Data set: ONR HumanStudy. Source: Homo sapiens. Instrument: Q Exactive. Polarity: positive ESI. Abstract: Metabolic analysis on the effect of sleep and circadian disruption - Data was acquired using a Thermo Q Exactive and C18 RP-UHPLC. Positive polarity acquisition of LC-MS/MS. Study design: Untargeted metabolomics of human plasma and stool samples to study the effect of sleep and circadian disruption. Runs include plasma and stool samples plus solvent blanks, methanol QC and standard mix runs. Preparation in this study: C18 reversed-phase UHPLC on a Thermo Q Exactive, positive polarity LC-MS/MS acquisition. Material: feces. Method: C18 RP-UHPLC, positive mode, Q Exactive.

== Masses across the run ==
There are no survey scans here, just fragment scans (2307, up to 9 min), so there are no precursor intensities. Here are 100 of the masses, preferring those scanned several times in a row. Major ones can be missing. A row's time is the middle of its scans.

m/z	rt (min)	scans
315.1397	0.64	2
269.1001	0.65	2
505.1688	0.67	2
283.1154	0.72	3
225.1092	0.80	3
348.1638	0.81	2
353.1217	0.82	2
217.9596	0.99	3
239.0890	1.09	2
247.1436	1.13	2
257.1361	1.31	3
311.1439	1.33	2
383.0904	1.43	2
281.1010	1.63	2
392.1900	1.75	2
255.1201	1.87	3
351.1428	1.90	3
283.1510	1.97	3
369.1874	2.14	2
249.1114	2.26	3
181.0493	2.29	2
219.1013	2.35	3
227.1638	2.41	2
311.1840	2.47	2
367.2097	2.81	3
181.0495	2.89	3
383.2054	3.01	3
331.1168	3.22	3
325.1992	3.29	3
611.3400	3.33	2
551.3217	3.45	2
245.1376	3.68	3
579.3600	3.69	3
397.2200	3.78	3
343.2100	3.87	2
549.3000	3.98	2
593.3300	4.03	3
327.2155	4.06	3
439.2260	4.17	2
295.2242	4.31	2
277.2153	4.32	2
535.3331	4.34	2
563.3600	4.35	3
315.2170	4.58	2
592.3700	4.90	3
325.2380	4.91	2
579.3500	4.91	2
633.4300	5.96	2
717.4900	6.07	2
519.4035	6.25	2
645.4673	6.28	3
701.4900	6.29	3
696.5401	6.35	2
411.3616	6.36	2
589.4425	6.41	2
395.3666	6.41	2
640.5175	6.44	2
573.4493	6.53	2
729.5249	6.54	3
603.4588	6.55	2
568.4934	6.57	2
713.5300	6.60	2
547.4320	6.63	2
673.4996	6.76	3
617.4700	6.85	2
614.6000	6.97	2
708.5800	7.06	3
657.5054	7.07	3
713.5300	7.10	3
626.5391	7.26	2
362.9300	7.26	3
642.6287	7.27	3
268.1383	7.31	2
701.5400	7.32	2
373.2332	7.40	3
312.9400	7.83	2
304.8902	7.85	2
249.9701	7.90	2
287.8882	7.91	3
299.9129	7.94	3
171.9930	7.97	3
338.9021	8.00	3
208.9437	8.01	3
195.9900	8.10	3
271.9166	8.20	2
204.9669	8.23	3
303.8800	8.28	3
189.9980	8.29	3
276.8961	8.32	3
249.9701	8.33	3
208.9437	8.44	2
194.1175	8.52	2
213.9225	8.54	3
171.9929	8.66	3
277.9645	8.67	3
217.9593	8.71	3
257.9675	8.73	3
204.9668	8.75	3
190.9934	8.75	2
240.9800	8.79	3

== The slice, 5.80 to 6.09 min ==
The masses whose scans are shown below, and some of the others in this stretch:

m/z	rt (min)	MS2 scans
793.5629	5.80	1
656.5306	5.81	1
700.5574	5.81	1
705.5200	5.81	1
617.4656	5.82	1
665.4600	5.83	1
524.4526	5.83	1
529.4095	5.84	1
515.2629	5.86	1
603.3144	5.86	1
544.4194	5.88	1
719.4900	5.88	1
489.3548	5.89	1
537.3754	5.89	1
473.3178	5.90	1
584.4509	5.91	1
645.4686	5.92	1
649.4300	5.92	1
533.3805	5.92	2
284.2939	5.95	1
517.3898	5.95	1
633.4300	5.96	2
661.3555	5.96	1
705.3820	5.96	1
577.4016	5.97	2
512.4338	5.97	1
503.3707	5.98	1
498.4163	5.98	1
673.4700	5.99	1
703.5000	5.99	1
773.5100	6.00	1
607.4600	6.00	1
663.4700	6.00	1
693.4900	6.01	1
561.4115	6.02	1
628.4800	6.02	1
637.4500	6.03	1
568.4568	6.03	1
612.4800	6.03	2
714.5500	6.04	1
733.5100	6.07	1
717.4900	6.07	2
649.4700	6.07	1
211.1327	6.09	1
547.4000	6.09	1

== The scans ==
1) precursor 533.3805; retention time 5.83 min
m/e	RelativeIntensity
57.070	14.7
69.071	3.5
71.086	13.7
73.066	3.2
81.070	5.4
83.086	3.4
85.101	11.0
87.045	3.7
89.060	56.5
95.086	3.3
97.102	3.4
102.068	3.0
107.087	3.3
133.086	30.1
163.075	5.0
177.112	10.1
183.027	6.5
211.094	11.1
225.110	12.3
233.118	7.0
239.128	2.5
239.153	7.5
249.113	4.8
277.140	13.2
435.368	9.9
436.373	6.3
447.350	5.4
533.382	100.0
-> Likely formula C30H54O6 ([M+Na]+, ion C30H54NaO6+). This ion alone may not settle the call. Confidence 0.87.

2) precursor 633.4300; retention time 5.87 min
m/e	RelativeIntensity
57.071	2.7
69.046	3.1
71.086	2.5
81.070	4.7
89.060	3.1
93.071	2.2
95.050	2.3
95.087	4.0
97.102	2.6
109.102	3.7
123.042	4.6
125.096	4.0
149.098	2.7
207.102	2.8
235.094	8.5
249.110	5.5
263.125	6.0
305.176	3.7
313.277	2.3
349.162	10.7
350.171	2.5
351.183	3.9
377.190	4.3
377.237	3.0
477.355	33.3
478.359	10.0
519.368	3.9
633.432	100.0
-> Small ions: 109.102 C8H13+, 95.087 C7H11+, 89.060 C4H9O2+, 81.070 C6H9+, 69.046 C3H5N2+.

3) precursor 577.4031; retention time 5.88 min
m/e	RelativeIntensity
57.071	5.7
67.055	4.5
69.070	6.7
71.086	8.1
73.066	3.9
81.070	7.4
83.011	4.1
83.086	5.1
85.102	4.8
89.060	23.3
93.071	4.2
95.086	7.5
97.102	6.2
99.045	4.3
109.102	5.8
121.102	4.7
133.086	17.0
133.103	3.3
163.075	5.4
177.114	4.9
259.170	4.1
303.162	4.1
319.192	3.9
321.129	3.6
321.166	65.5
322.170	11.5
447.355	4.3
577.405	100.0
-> Likely formula C32H58O7 ([M+Na]+, ion C32H58NaO7+). A better scan would help confirm this. Confidence 0.80.

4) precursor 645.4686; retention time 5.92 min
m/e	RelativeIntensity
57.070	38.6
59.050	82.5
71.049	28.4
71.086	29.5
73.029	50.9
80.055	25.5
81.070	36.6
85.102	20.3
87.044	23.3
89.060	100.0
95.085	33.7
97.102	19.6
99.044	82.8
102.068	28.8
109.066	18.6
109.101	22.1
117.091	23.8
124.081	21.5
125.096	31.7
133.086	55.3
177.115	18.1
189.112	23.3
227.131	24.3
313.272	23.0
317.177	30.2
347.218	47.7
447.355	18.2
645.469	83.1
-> Small ions: 89.060 C4H9O2+, 81.070 C6H9+, 73.029 C3H5O2+, 59.050 C3H7O+, 57.070 C4H9+. Often a marker: 89.060 (polyethylene glycol unit); isomers are possible.

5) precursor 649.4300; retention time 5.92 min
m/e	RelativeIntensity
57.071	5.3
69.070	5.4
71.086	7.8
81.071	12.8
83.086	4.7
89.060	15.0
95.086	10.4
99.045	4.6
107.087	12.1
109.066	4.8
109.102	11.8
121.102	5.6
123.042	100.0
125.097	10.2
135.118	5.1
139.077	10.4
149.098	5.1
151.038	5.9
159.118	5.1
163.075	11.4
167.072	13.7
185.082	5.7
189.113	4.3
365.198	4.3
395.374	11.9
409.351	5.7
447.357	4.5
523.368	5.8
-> Small ions: 109.102 C8H13+, 107.087 C8H11+, 95.086 C7H11+, 89.060 C4H9O2+, 81.071 C6H9+. Often a marker: 89.060 (polyethylene glycol unit); isomers are possible.

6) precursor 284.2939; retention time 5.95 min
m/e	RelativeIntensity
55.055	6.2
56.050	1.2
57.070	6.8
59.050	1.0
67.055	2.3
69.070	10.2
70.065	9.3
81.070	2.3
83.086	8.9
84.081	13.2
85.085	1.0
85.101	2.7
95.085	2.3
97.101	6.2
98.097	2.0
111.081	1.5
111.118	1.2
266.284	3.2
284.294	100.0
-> Likely formula C18H37NO ([M+H]+, ion C18H38NO+). Confidence 0.90.
Chance of each structure for C18H37NO [M+H]+: 0.18 N-octadecylidenehydroxylamine, CCCCCCCCCCCCCCCCCC=NO; 0.82 other

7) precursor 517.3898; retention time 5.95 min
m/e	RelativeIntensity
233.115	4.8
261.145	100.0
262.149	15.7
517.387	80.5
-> Likely formula C30H54O5 ([M+Na]+, ion C30H54NaO5+). Confidence 0.99.

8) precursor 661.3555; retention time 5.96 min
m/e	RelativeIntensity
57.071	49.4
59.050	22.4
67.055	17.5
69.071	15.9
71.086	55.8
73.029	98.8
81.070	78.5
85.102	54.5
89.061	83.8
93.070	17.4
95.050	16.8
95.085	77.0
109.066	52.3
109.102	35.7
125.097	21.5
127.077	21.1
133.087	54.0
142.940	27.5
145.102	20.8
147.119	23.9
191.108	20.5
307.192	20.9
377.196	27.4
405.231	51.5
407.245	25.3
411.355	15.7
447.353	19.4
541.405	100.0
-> Small ions: 95.085 C7H11+, 89.061 C4H9O2+, 81.070 C6H9+, 73.029 C3H5O2+, 71.086 C5H11+. Often a marker: 89.061 (polyethylene glycol unit); isomers are possible.

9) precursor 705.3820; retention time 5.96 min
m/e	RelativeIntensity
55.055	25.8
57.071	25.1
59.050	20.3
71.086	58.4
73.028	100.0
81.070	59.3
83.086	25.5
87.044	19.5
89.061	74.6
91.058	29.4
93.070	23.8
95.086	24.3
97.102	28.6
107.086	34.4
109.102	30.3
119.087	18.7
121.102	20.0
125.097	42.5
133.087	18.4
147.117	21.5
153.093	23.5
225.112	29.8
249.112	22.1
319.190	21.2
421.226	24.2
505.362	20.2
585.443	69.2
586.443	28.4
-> Small ions: 107.086 C8H11+, 89.061 C4H9O2+, 81.070 C6H9+, 73.028 C3H5O2+, 71.086 C5H11+. Often a marker: 89.061 (polyethylene glycol unit); isomers are possible.

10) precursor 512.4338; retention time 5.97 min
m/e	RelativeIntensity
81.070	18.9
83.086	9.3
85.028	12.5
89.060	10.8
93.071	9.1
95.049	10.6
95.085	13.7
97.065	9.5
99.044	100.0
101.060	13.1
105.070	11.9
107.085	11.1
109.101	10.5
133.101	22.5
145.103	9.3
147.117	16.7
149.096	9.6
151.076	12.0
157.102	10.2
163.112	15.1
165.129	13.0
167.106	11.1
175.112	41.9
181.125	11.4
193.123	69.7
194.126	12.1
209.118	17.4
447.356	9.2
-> Comes out with scan 7, and the two masses fit one molecule, C30H54O5, as [M+Na]+ there and [M+NH4]+ here. That would make the ion C30H58NO5+.

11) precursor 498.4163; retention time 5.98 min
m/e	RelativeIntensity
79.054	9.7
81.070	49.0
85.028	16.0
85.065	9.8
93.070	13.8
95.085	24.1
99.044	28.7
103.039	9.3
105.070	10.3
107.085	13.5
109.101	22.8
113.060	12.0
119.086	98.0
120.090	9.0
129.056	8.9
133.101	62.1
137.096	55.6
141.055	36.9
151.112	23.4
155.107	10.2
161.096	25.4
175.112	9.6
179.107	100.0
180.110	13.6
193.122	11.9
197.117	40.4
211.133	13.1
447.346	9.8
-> Ranked ion formulas (unconfirmed): C29H56NO5+, score 0.65. Small ions: 133.101 C10H13+, 119.086 C9H11+, 109.101 C8H13+, 95.085 C7H11+, 81.070 C6H9+.

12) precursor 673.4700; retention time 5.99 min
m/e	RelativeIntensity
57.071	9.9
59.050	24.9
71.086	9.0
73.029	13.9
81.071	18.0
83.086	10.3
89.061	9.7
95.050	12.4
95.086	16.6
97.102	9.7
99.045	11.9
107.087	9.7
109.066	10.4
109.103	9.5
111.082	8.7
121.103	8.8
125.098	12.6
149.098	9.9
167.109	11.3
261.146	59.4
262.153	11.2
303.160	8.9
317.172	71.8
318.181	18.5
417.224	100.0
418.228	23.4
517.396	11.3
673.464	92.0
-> Small ions: 95.086 C7H11+, 95.050 C6H7O+, 81.071 C6H9+, 73.029 C3H5O2+, 59.050 C3H7O+.

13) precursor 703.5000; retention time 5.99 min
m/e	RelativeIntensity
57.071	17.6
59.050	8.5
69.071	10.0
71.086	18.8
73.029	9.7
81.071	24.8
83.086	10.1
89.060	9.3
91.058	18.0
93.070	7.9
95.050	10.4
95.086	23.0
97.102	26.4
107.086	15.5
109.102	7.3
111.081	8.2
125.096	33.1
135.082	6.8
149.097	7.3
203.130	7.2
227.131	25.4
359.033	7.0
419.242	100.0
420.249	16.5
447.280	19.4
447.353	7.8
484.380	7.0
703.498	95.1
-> Ranked ion formulas (unconfirmed): C37H72N2O8P+, score 0.09. Small ions: 97.102 C7H13+, 95.086 C7H11+, 81.071 C6H9+, 71.086 C5H11+, 57.071 C4H9+.

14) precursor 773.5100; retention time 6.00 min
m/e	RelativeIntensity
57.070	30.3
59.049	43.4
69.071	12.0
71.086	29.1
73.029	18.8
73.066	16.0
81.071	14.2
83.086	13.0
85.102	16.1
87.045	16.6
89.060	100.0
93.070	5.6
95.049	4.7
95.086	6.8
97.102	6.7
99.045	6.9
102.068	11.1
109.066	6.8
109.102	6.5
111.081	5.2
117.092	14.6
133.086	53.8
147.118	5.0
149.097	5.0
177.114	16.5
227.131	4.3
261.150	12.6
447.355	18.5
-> Best ion formula, uncertain: C45H74O8P+. This ion alone may not settle the call. Confidence 0.60.

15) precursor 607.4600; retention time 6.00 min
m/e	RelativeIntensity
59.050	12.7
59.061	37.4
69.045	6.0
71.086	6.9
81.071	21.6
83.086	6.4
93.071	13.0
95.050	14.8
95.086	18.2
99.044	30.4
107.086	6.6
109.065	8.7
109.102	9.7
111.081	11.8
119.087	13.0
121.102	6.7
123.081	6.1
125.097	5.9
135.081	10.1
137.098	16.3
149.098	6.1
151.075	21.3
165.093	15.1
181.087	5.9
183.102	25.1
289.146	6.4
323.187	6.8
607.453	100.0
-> Small ions: 95.086 C7H11+, 95.050 C6H7O+, 93.071 C7H9+, 81.071 C6H9+, 59.061 C2H7N2+.

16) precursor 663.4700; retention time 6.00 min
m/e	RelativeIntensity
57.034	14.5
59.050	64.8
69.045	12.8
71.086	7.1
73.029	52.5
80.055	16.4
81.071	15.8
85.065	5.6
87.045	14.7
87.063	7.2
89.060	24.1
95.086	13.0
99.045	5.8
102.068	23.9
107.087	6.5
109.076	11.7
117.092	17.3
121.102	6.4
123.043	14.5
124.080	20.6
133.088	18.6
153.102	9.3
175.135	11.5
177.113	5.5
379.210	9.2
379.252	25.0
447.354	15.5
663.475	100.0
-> Small ions: 117.092 C6H13O2+, 89.060 C4H9O2+, 81.071 C6H9+, 73.029 C3H5O2+, 59.050 C3H7O+. Often a marker: 89.060 (polyethylene glycol unit); isomers are possible.

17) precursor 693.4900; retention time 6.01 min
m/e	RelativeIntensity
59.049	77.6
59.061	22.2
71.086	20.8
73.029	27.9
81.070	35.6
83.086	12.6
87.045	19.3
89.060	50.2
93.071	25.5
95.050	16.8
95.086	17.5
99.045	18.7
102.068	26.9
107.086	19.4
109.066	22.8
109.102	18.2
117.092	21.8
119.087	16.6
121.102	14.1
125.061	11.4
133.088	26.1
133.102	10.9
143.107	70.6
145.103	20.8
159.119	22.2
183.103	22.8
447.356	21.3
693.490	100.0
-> Best ion formula, uncertain: C38H70NaO9+.

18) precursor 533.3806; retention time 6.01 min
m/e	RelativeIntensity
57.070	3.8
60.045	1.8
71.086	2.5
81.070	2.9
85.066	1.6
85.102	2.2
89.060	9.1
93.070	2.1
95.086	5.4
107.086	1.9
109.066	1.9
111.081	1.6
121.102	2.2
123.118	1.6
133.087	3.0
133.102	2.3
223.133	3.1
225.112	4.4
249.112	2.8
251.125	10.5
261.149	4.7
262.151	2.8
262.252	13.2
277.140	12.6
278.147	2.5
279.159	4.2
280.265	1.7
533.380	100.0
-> Likely formula C30H54O6 ([M+Na]+, ion C30H54NaO6+). This ion alone may not settle the call. Confidence 0.75.

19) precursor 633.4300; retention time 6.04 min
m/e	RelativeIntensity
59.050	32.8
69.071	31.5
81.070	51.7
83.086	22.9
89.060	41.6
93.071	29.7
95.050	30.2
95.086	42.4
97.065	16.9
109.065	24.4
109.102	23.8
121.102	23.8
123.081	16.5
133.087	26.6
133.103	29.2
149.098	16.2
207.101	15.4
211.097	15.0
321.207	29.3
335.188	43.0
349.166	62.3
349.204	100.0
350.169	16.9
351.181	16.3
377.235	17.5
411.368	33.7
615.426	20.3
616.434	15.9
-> Likely formula C35H62O8 ([M+Na]+, ion C35H62NaO8+). This ion alone may not settle the call. Confidence 0.84.

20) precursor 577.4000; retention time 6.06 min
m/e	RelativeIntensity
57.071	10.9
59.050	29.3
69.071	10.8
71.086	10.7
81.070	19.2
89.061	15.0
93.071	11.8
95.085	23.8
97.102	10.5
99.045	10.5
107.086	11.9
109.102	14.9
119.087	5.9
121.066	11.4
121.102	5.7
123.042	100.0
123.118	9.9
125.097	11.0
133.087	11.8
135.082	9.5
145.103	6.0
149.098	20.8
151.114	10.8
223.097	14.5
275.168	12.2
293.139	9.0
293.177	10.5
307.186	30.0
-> Small ions: 109.102 C8H13+, 95.085 C7H11+, 89.061 C4H9O2+, 81.070 C6H9+, 59.050 C3H7O+.

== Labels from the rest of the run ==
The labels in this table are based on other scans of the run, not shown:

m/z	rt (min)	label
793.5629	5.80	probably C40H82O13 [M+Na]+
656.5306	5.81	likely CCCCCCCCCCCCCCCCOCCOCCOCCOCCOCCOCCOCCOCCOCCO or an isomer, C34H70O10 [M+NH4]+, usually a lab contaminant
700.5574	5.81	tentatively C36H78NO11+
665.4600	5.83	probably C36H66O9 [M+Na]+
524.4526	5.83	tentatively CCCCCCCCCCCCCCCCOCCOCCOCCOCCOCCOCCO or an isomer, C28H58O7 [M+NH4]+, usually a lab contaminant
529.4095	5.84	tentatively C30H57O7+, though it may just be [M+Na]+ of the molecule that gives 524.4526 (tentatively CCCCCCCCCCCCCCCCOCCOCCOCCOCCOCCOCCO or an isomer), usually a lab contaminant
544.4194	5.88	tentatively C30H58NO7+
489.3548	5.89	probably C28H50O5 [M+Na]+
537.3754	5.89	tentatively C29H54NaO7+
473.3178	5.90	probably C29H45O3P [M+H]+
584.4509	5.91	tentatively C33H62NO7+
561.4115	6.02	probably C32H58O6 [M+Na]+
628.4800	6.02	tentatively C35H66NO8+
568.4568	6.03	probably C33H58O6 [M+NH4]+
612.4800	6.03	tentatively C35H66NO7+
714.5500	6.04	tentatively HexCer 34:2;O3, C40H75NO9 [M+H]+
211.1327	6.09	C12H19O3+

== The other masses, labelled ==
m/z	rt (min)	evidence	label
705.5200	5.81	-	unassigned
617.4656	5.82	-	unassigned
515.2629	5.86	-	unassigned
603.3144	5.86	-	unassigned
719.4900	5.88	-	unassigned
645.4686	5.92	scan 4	unassigned
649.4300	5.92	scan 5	unassigned
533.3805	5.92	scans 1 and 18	probably C30H54O6 [M+Na]+
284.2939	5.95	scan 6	probably C18H37NO [M+H]+
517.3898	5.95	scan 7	probably C30H54O5 [M+Na]+
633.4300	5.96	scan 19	probably C35H62O8 [M+Na]+
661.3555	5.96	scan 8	unassigned
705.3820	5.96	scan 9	unassigned
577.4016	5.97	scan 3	probably C32H58O7 [M+Na]+
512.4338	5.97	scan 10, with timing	probably [M+NH4]+ of the molecule that gives 517.3898 (C30H54O5)
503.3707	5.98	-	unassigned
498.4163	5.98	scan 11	unassigned
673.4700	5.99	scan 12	unassigned
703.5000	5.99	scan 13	unassigned
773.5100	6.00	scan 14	tentatively C45H74O8P+
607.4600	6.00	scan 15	unassigned
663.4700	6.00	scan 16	unassigned
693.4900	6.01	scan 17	tentatively C38H70NaO9+
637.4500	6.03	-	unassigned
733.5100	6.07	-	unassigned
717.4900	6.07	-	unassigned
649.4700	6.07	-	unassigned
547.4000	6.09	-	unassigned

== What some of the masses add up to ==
- At 5.95 min, 2 masses probably come from one molecule, C30H54O5: 517.3898 [M+Na]+ and 512.4338 [M+NH4]+.